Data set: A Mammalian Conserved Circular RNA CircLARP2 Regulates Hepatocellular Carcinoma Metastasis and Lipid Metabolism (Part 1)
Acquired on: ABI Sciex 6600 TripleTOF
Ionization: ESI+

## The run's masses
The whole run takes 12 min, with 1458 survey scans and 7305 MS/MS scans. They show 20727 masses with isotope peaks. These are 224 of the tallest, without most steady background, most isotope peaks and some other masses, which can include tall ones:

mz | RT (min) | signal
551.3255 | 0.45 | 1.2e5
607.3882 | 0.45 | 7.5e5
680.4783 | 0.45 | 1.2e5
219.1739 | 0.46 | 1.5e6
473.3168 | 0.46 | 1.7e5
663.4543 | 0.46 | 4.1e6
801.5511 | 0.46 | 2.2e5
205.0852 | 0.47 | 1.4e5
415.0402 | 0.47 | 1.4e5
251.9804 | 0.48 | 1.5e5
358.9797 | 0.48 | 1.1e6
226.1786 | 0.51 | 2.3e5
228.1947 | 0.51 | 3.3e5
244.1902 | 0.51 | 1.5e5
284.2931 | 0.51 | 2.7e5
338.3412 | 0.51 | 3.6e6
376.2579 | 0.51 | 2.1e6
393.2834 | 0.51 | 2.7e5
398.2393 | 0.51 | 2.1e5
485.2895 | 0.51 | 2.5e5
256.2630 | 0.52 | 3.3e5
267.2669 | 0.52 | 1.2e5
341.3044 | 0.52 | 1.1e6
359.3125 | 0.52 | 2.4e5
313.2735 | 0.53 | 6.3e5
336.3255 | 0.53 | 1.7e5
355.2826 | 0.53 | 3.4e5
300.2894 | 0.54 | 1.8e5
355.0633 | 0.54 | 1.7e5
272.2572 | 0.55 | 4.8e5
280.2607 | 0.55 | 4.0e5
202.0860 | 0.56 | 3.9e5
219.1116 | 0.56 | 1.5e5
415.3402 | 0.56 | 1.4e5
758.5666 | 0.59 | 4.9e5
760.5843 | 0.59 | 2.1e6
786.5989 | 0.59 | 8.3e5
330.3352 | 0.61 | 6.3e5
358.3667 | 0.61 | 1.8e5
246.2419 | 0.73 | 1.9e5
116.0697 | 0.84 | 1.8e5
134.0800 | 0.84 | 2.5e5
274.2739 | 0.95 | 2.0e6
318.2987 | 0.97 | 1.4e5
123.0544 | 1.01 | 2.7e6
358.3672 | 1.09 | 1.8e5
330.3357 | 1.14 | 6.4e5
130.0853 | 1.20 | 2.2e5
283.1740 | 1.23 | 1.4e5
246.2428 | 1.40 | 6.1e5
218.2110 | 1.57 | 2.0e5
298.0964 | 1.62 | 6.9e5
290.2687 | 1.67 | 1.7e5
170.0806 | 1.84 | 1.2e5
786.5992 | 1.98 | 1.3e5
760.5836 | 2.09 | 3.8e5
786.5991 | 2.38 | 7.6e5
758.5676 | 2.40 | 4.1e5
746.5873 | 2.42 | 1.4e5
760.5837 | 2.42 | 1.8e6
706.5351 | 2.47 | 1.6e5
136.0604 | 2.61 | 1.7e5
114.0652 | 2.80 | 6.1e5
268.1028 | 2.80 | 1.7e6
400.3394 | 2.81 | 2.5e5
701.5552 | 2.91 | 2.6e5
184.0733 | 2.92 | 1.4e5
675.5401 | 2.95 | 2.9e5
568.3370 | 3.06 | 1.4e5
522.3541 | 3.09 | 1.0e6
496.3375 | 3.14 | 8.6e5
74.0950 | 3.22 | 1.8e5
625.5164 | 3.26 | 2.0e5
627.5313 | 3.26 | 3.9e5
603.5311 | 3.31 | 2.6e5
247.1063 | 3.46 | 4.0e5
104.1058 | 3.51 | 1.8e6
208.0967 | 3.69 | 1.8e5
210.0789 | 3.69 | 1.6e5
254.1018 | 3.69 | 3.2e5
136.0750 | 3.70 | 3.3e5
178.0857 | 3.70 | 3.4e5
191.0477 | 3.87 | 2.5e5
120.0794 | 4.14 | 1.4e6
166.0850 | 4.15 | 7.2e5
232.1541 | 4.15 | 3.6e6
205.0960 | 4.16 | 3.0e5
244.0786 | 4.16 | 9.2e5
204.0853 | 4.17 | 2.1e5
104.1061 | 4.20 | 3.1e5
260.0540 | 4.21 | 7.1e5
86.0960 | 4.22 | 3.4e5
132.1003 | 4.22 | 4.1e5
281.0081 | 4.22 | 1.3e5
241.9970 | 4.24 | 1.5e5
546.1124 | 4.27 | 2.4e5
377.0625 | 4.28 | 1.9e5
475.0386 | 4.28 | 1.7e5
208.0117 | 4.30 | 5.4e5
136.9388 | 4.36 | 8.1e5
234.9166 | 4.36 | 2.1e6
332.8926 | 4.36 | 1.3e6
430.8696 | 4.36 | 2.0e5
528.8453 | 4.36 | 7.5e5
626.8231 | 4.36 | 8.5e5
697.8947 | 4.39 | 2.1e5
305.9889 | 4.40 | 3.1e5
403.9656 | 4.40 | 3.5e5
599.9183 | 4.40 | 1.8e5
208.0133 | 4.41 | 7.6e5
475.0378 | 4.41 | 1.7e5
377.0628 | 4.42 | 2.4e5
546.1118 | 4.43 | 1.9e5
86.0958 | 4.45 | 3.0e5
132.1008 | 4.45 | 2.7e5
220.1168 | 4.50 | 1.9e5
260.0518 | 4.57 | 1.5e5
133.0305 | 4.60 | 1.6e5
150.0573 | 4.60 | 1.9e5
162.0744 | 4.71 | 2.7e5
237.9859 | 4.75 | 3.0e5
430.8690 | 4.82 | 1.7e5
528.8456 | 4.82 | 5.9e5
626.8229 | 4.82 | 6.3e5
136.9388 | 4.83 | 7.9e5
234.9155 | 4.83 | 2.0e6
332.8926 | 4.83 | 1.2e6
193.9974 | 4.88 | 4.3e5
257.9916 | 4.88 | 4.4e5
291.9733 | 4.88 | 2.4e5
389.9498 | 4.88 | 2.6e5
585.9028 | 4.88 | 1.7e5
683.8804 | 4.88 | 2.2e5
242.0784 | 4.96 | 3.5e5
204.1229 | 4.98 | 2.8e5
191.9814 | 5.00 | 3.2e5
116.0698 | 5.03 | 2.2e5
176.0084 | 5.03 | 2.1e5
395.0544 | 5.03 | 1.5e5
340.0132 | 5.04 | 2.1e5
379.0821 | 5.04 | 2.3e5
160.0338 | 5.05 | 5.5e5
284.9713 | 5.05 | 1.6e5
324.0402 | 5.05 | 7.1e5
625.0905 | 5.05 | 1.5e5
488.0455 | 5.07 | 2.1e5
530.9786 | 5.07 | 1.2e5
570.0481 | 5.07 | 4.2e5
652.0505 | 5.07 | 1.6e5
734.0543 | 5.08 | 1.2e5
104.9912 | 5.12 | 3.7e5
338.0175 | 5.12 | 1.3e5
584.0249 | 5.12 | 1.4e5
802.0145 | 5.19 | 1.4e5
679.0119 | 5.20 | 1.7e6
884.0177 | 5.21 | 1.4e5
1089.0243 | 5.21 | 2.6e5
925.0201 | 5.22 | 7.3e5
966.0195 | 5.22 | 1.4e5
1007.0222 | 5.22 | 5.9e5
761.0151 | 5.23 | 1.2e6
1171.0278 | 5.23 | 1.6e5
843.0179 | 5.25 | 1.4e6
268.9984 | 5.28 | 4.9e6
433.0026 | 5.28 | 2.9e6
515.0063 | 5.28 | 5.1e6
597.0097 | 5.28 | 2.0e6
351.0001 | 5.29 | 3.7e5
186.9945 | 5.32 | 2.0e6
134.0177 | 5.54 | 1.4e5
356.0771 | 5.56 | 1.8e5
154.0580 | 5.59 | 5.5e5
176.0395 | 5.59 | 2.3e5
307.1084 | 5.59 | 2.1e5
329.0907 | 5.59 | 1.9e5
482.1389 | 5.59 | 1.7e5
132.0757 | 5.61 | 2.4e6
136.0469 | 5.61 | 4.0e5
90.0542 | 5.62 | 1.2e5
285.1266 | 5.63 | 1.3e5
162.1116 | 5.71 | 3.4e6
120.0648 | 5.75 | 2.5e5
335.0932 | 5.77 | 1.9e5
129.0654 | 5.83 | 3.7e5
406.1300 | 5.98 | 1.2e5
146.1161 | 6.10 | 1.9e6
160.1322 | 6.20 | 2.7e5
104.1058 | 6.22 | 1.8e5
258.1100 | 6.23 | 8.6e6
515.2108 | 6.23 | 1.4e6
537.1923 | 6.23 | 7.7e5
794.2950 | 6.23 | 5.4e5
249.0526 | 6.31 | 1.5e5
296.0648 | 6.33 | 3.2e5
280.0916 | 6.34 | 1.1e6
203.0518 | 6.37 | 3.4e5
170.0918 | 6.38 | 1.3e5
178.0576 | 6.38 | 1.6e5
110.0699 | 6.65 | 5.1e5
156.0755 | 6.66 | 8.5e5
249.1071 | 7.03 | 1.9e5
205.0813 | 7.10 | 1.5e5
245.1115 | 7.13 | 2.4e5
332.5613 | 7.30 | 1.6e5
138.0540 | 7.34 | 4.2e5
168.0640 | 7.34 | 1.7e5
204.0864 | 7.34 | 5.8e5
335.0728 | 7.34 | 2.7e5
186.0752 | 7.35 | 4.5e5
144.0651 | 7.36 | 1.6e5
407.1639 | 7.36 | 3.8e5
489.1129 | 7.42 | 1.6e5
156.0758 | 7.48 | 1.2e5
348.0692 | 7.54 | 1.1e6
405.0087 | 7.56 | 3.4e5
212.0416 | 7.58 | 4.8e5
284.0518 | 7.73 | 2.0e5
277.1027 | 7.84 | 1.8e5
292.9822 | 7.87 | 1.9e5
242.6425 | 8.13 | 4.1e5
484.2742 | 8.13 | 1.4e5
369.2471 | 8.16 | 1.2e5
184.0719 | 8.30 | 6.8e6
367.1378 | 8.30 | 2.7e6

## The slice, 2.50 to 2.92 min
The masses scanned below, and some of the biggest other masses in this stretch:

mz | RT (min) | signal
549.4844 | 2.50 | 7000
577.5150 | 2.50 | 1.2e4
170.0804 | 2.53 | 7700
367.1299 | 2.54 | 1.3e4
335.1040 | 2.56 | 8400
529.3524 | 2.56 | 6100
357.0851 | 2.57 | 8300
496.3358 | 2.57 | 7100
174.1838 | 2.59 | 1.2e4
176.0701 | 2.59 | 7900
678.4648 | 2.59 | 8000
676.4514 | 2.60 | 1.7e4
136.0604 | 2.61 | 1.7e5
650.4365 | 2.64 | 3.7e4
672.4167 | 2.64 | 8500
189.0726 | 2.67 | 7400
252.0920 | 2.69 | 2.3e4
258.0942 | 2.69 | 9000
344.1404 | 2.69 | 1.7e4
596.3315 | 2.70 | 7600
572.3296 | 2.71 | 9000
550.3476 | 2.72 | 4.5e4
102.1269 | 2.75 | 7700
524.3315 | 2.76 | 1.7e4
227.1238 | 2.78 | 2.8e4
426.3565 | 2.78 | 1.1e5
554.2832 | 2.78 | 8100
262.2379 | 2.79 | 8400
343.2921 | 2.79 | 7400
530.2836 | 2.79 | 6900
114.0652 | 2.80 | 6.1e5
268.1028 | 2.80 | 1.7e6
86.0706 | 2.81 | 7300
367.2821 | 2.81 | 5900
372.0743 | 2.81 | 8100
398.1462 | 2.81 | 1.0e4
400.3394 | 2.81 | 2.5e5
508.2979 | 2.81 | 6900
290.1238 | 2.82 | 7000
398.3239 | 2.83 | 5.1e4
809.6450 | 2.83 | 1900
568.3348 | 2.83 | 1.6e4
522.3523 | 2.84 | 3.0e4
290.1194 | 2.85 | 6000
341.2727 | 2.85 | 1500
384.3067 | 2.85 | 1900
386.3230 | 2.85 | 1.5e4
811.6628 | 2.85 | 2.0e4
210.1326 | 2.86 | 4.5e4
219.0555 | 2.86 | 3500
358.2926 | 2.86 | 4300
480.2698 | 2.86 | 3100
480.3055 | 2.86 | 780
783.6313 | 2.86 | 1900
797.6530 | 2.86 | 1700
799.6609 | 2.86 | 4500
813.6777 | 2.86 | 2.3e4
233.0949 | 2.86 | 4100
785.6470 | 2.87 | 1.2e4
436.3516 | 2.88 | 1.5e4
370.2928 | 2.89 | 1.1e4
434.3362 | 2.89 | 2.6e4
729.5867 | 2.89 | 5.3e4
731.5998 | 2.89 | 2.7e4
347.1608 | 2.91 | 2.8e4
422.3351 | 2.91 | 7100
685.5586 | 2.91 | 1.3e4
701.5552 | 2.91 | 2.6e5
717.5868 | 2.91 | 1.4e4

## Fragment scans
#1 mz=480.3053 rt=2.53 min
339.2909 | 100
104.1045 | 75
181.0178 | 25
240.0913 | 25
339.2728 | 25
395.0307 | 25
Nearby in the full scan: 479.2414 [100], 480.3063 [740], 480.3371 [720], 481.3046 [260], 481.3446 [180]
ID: Best ion formula, uncertain: C23H47NO7P+. The spectrum may be mixed.

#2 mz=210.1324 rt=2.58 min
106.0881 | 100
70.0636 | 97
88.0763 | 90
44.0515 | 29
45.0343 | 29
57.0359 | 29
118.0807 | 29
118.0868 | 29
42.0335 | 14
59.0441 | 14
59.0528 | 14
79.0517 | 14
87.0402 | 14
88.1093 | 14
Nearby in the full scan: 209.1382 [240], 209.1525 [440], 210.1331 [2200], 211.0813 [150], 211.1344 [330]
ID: Best ion formula, uncertain: C8H20NO5+. A better scan would help confirm this.
Peaks:
- 42.0335 = C2H4N+
- 45.0343 = C2H5O+
- 70.0636 = C4H8N+
- 88.0763 = C4H10NO+
- 118.0868 = C5H12NO2+ loss of C3H8O3

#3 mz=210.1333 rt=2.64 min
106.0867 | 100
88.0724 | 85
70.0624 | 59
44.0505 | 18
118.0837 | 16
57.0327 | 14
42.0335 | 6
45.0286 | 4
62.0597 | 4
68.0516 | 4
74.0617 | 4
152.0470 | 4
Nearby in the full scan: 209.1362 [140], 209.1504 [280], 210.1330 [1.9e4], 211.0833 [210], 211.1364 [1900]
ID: Best ion formula, uncertain: C8H20NO5+. A better scan would help confirm this.

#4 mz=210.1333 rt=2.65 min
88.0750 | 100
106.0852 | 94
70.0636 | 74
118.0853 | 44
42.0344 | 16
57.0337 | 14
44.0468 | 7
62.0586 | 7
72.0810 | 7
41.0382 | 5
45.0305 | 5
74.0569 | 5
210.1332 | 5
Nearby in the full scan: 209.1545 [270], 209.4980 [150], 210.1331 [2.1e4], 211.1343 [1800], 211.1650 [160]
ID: Likely bis-tris, OCCN(CCO)C(CO)(CO)CO (C8H19NO5, [M+H]+).
Peaks:
- 41.0382 = C3H5+
- 42.0344 = C2H4N+
- 57.0337 = C3H5O+
- 62.0586 = C2H8NO+
- 70.0636 = C4H8N+
- 72.0810 = C4H10N+
- 88.0750 = C4H10NO+
- 106.0852 = C4H12NO2+ from *N(CCO)CCO
- 118.0853 = C5H12NO2+ loss of C3H8O3
- 210.1332 = precursor
Candidates for C8H19NO5 [M+H]+, with the chance of each:
- bis-tris, OCCN(CCO)C(CO)(CO)CO, p=75%
- none of these, p=25%

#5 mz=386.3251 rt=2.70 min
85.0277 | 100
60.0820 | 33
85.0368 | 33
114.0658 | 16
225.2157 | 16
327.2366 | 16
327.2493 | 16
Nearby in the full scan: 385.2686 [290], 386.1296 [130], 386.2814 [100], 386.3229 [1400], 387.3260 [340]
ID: Fragments are those of a acylcarnitine. Mass fits CAR 15:0, C22H43NO4, as [M+H]+. The spectrum gives chain length, not branching or attachment site.
Peaks:
- 60.0820 = C3H10N+
- 85.0277 = C4H5O2+

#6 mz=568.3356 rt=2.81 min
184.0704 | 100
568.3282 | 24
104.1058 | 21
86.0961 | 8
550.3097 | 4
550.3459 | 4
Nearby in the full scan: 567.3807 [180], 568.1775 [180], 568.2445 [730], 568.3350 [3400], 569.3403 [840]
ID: Ion formula C30H51NO7P+; adduct and structure open. A better scan would help confirm this.

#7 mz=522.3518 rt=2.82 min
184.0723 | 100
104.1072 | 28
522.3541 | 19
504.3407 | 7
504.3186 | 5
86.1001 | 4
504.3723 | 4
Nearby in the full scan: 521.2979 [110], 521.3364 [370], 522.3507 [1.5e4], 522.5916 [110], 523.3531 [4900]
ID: Lipid: LPC 18:1 (C26H52NO7P, [M+H]+).
Peaks:
- 104.1072 = C5H14NO+
- 184.0723 = C5H15NO4P+
- 504.3407 = C26H51NO6P+ loss of H2O
- 522.3541 = precursor

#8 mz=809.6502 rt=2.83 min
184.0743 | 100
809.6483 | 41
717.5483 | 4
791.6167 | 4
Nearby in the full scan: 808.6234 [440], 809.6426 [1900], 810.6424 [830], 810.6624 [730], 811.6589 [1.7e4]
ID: Probably SM 42:4;O2, C47H89N2O6P, as [M+H]+.

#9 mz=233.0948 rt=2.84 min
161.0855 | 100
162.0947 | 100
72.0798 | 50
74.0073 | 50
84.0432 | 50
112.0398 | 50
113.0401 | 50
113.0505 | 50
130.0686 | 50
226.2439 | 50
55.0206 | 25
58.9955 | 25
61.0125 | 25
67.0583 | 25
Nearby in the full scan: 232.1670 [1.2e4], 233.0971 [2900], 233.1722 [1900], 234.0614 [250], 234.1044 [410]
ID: Likely formula C9H16N2O3S ([M+H]+, ion C9H17N2O3S+). A better scan would help confirm this.
Peaks:
- 58.9955 = C2H3S+
- 72.0798 = C4H10N+
- 84.0432 = C4H6NO+
- 112.0398 = C5H6NO2+
- 130.0686 = C6H12NS+
- 162.0947 = C7H16NOS+ loss of C2HNO2
Candidates for C9H16N2O3S [M+H]+, with the chance of each:
- CCCC1NC(C(=O)NCC(=O)O)CS1 (in silico), p=9%
- CC(C)C1NC(C(=O)NCC(=O)O)CS1 (in silico), p=3%
- none of these, p=88%

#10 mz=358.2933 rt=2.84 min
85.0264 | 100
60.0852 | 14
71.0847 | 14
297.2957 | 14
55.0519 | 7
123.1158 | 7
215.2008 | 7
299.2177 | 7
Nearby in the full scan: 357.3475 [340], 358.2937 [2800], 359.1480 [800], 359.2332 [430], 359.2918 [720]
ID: Ion formula C20H40NO4+; adduct and structure open. A better scan would help confirm this. Some main peaks are unassigned, so the spectrum may be mixed.

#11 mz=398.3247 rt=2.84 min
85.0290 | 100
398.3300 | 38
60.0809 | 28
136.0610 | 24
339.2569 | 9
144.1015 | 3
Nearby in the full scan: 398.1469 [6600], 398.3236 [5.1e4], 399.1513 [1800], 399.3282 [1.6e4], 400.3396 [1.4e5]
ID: Ion formula C23H44NO4+; adduct and structure open. Likely class: Fatty Acyls.
Peaks:
- 60.0809 = C3H10N+
- 85.0290 = C4H5O2+
- 136.0610 = C4H10NO4+
- 398.3300 = precursor

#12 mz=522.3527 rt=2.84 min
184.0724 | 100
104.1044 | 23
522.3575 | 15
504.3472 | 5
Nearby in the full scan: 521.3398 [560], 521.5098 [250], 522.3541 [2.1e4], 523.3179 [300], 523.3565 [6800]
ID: Ion formula C26H53NO7P+; adduct and structure open.
Peaks:
- 184.0724 = C5H15NO4P+
- 504.3472 = C26H51NO6P+ loss of H2O
- 522.3575 = precursor

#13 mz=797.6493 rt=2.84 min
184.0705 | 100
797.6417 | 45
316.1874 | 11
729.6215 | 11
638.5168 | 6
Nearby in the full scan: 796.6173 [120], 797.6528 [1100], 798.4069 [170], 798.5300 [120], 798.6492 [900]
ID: Best ion formula, uncertain: C46H90N2O6P+.

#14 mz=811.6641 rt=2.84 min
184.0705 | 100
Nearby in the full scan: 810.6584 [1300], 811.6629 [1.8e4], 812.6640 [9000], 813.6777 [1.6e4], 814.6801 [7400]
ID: Best ion formula, uncertain: C47H92N2O6P+. A better scan would help confirm this.

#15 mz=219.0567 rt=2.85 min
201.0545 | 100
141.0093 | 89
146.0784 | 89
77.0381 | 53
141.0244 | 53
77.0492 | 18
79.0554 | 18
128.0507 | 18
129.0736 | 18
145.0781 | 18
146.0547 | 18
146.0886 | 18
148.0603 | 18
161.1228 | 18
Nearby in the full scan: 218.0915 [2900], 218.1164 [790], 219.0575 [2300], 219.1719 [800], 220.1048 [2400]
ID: Losses from the precursor: C6H6 to 141.0093. By mass alone: 79.0554 C6H7+. No confident formula. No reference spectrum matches.

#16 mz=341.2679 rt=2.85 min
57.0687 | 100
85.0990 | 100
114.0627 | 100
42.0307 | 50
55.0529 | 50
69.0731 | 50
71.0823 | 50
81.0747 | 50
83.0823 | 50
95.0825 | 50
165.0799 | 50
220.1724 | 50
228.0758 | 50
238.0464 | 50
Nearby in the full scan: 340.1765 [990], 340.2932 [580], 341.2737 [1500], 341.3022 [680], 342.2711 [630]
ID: Best ion formula, uncertain: C20H37O4+. This ion alone may not settle the call. Some main peaks are unassigned, so the spectrum may be mixed.

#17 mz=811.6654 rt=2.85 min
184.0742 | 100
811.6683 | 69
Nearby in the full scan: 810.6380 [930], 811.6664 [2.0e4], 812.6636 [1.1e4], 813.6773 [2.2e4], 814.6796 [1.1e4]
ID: Lipid: SM 42:3;O2 (C47H91N2O6P, [M+H]+).

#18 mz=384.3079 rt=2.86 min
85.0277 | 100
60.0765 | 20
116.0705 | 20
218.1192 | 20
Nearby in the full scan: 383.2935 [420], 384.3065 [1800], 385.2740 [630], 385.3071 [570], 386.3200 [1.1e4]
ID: Tentatively the lipid CAR 15:1 (C22H42NO4, [M]+).
Peaks:
- 85.0277 = C4H5O2+
- 116.0705 = C5H10NO2+

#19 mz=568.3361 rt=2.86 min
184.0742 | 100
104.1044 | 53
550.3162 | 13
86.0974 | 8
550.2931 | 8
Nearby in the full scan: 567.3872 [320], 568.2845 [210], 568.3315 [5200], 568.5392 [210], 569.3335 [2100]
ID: Probably LPC 22:6, C30H50NO7P, as [M+H]+. A better scan would help confirm this.
Peaks:
- 86.0974 = C5H12N+

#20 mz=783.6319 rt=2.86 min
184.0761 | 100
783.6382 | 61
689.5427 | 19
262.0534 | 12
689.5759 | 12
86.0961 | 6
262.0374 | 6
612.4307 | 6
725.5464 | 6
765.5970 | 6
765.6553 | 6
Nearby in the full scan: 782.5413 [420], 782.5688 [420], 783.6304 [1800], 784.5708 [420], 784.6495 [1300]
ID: Best ion formula, uncertain: C45H88N2O6P+.
Peaks:
- 86.0961 = C5H12N+
- 184.0761 = C12H10NO+
- 783.6382 = precursor

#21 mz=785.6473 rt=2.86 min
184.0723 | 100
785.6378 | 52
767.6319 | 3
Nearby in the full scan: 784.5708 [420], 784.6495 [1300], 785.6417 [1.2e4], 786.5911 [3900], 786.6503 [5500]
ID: [M+H]+ of SM 40:2;O2, C45H89N2O6P (rule-based lipid annotation).
Peaks:
- 184.0723 = C5H15NO4P+

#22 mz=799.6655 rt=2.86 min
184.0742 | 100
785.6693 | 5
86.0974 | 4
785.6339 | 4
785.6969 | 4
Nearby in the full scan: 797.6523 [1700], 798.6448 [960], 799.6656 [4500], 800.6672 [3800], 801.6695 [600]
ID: Level 3: SM 41:2;O2 | C46H91N2O6P | [M+H]+.

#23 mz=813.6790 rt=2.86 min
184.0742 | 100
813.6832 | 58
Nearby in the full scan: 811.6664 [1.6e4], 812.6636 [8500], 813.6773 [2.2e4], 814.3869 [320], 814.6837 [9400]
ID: Fragments are those of a sphingomyelin. Mass fits SM 42:2;O2, C47H93N2O6P, as [M+H]+.

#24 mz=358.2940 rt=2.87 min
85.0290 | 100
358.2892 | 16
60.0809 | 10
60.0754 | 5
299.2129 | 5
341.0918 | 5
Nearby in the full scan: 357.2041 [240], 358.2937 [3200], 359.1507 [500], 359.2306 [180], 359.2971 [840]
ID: Ion formula C20H40NO4+; adduct and structure open. Likely class: Fatty Acyls.
Peaks:
- 60.0809 = C3H10N+
- 85.0290 = C4H5O2+

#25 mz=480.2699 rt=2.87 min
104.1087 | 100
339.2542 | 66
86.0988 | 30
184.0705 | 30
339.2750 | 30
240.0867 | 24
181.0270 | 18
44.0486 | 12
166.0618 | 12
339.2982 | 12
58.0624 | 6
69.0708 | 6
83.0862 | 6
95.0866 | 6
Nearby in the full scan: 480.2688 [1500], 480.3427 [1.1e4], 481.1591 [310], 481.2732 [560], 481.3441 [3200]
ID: Losses from the precursor: C2H8NO4P to 339.2542. By mass alone: 95.0866 C7H11+, 83.0862 C6H11+, 69.0708 C5H9+, 44.0486 C2H6N+. No confident formula. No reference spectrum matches. The spectrum may be mixed.

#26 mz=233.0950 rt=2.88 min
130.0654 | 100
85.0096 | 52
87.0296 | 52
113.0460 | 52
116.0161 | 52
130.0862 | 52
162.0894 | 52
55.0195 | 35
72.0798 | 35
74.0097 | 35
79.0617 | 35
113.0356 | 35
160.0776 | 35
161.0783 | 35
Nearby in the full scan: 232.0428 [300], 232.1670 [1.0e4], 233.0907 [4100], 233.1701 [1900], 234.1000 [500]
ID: Likely formula C9H16N2O3S ([M+H]+, ion C9H17N2O3S+). Likely class: Carboxylic acids and derivatives.
Peaks:
- 72.0798 = C4H10N+
- 85.0096 = C4H5S+
- 113.0356 = C4H5N2O2+
- 116.0161 = C4H6NOS+
- 130.0654 = C9H8N+
- 130.0862 = C6H12NO2+
- 160.0776 = C7H14NOS+ loss of C2H3NO2
Candidates for C9H16N2O3S [M+H]+, with the chance of each:
- CCCC1NC(C(=O)NCC(=O)O)CS1 (in silico), p=11%
- CC(C)C1NC(C(=O)NCC(=O)O)CS1 (in silico), p=4%
- none of these, p=85%

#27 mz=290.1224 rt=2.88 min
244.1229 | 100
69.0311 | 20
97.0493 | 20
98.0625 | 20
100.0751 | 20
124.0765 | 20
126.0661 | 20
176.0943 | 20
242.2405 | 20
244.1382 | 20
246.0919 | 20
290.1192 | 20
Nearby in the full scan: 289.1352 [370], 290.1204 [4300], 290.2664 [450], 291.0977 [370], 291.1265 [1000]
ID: Best ion formula, uncertain: C12H20NO7+. A better scan would help confirm this. Some main peaks are unassigned, so the spectrum may be mixed.

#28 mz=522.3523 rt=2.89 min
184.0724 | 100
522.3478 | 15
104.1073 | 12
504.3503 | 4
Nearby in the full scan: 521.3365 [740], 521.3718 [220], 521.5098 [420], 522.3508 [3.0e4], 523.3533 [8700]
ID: Lipid: LPC 18:1 (C26H52NO7P, [M+H]+).
Peaks:
- 104.1073 = C5H14NO+
- 184.0724 = C5H15NO4P+

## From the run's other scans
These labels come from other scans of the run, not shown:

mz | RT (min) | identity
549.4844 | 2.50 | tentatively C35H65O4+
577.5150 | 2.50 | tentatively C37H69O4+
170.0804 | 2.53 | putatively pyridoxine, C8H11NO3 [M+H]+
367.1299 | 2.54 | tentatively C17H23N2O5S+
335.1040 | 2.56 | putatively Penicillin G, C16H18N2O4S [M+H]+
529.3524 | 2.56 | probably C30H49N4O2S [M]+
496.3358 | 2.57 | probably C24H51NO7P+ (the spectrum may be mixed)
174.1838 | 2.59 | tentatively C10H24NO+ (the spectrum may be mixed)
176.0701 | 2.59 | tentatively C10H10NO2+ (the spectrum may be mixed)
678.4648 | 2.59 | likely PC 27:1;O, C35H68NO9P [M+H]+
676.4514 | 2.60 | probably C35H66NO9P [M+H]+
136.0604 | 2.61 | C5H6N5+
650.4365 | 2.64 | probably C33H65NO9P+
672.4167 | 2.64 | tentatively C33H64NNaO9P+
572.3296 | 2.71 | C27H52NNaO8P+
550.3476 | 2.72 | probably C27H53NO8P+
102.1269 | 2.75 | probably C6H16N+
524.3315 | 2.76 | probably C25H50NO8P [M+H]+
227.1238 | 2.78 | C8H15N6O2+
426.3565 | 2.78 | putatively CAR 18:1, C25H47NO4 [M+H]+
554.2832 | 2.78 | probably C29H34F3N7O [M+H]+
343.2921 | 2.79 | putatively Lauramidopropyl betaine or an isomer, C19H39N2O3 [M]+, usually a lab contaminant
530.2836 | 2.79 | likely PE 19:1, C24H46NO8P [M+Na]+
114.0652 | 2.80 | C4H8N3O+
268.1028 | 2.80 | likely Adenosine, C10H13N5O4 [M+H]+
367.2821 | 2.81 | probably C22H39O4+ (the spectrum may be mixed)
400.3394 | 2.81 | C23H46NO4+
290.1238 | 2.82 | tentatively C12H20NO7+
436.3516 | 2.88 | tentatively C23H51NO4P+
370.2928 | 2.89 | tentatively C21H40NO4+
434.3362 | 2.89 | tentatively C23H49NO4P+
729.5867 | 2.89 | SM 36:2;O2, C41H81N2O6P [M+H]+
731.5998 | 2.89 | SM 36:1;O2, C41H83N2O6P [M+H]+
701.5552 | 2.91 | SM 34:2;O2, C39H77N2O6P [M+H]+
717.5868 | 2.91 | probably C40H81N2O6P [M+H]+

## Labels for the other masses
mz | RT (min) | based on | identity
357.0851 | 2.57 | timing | probably [M+Na]+ of the molecule that gives 335.1040 (putatively Penicillin G)
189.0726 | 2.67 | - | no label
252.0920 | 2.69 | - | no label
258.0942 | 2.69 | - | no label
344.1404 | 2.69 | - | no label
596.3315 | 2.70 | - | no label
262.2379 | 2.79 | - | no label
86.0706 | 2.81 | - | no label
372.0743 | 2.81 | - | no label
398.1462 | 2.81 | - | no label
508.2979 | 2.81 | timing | probably [M+H]+ of the molecule that gives 530.2836 (likely PE 19:1)
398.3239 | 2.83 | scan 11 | C23H44NO4+
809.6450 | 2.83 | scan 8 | likely SM 42:4;O2, C47H89N2O6P [M+H]+
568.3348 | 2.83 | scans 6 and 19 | likely LPC 22:6, C30H50NO7P [M+H]+
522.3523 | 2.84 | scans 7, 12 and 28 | LPC 18:1, C26H52NO7P [M+H]+
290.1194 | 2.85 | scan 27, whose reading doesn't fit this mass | no label
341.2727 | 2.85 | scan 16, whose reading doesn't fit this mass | no label
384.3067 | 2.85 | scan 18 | tentatively CAR 15:1, C22H42NO4 [M]+
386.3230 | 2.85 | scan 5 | CAR 15:0, C22H43NO4 [M+H]+
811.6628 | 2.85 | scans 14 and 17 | SM 42:3;O2, C47H91N2O6P [M+H]+
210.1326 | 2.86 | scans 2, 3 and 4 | likely bis-tris, C8H19NO5 [M+H]+, usually a lab contaminant
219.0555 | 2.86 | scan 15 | no label
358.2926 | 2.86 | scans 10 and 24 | probably C20H40NO4+ (the spectrum may be mixed)
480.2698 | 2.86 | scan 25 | no label
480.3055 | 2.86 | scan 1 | tentatively C23H47NO7P+ (the spectrum may be mixed)
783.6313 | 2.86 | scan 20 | tentatively C45H88N2O6P+
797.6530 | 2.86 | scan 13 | tentatively C46H90N2O6P+
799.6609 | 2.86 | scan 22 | SM 41:2;O2, C46H91N2O6P [M+H]+
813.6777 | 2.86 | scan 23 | SM 42:2;O2, C47H93N2O6P [M+H]+
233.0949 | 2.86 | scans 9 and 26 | probably C9H16N2O3S [M+H]+
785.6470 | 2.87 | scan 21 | SM 40:2;O2, C45H89N2O6P [M+H]+
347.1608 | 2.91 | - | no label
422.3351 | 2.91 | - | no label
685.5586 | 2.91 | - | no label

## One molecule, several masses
- At 2.56 min, 2 masses probably come from one molecule, putatively Penicillin G (C16H18N2O4S): 335.1040 [M+H]+ and 357.0851 [M+Na]+.
- At 2.79 min, 2 masses probably come from one molecule, likely PE 19:1 (C24H46NO8P): 530.2836 [M+Na]+ and 508.2979 [M+H]+.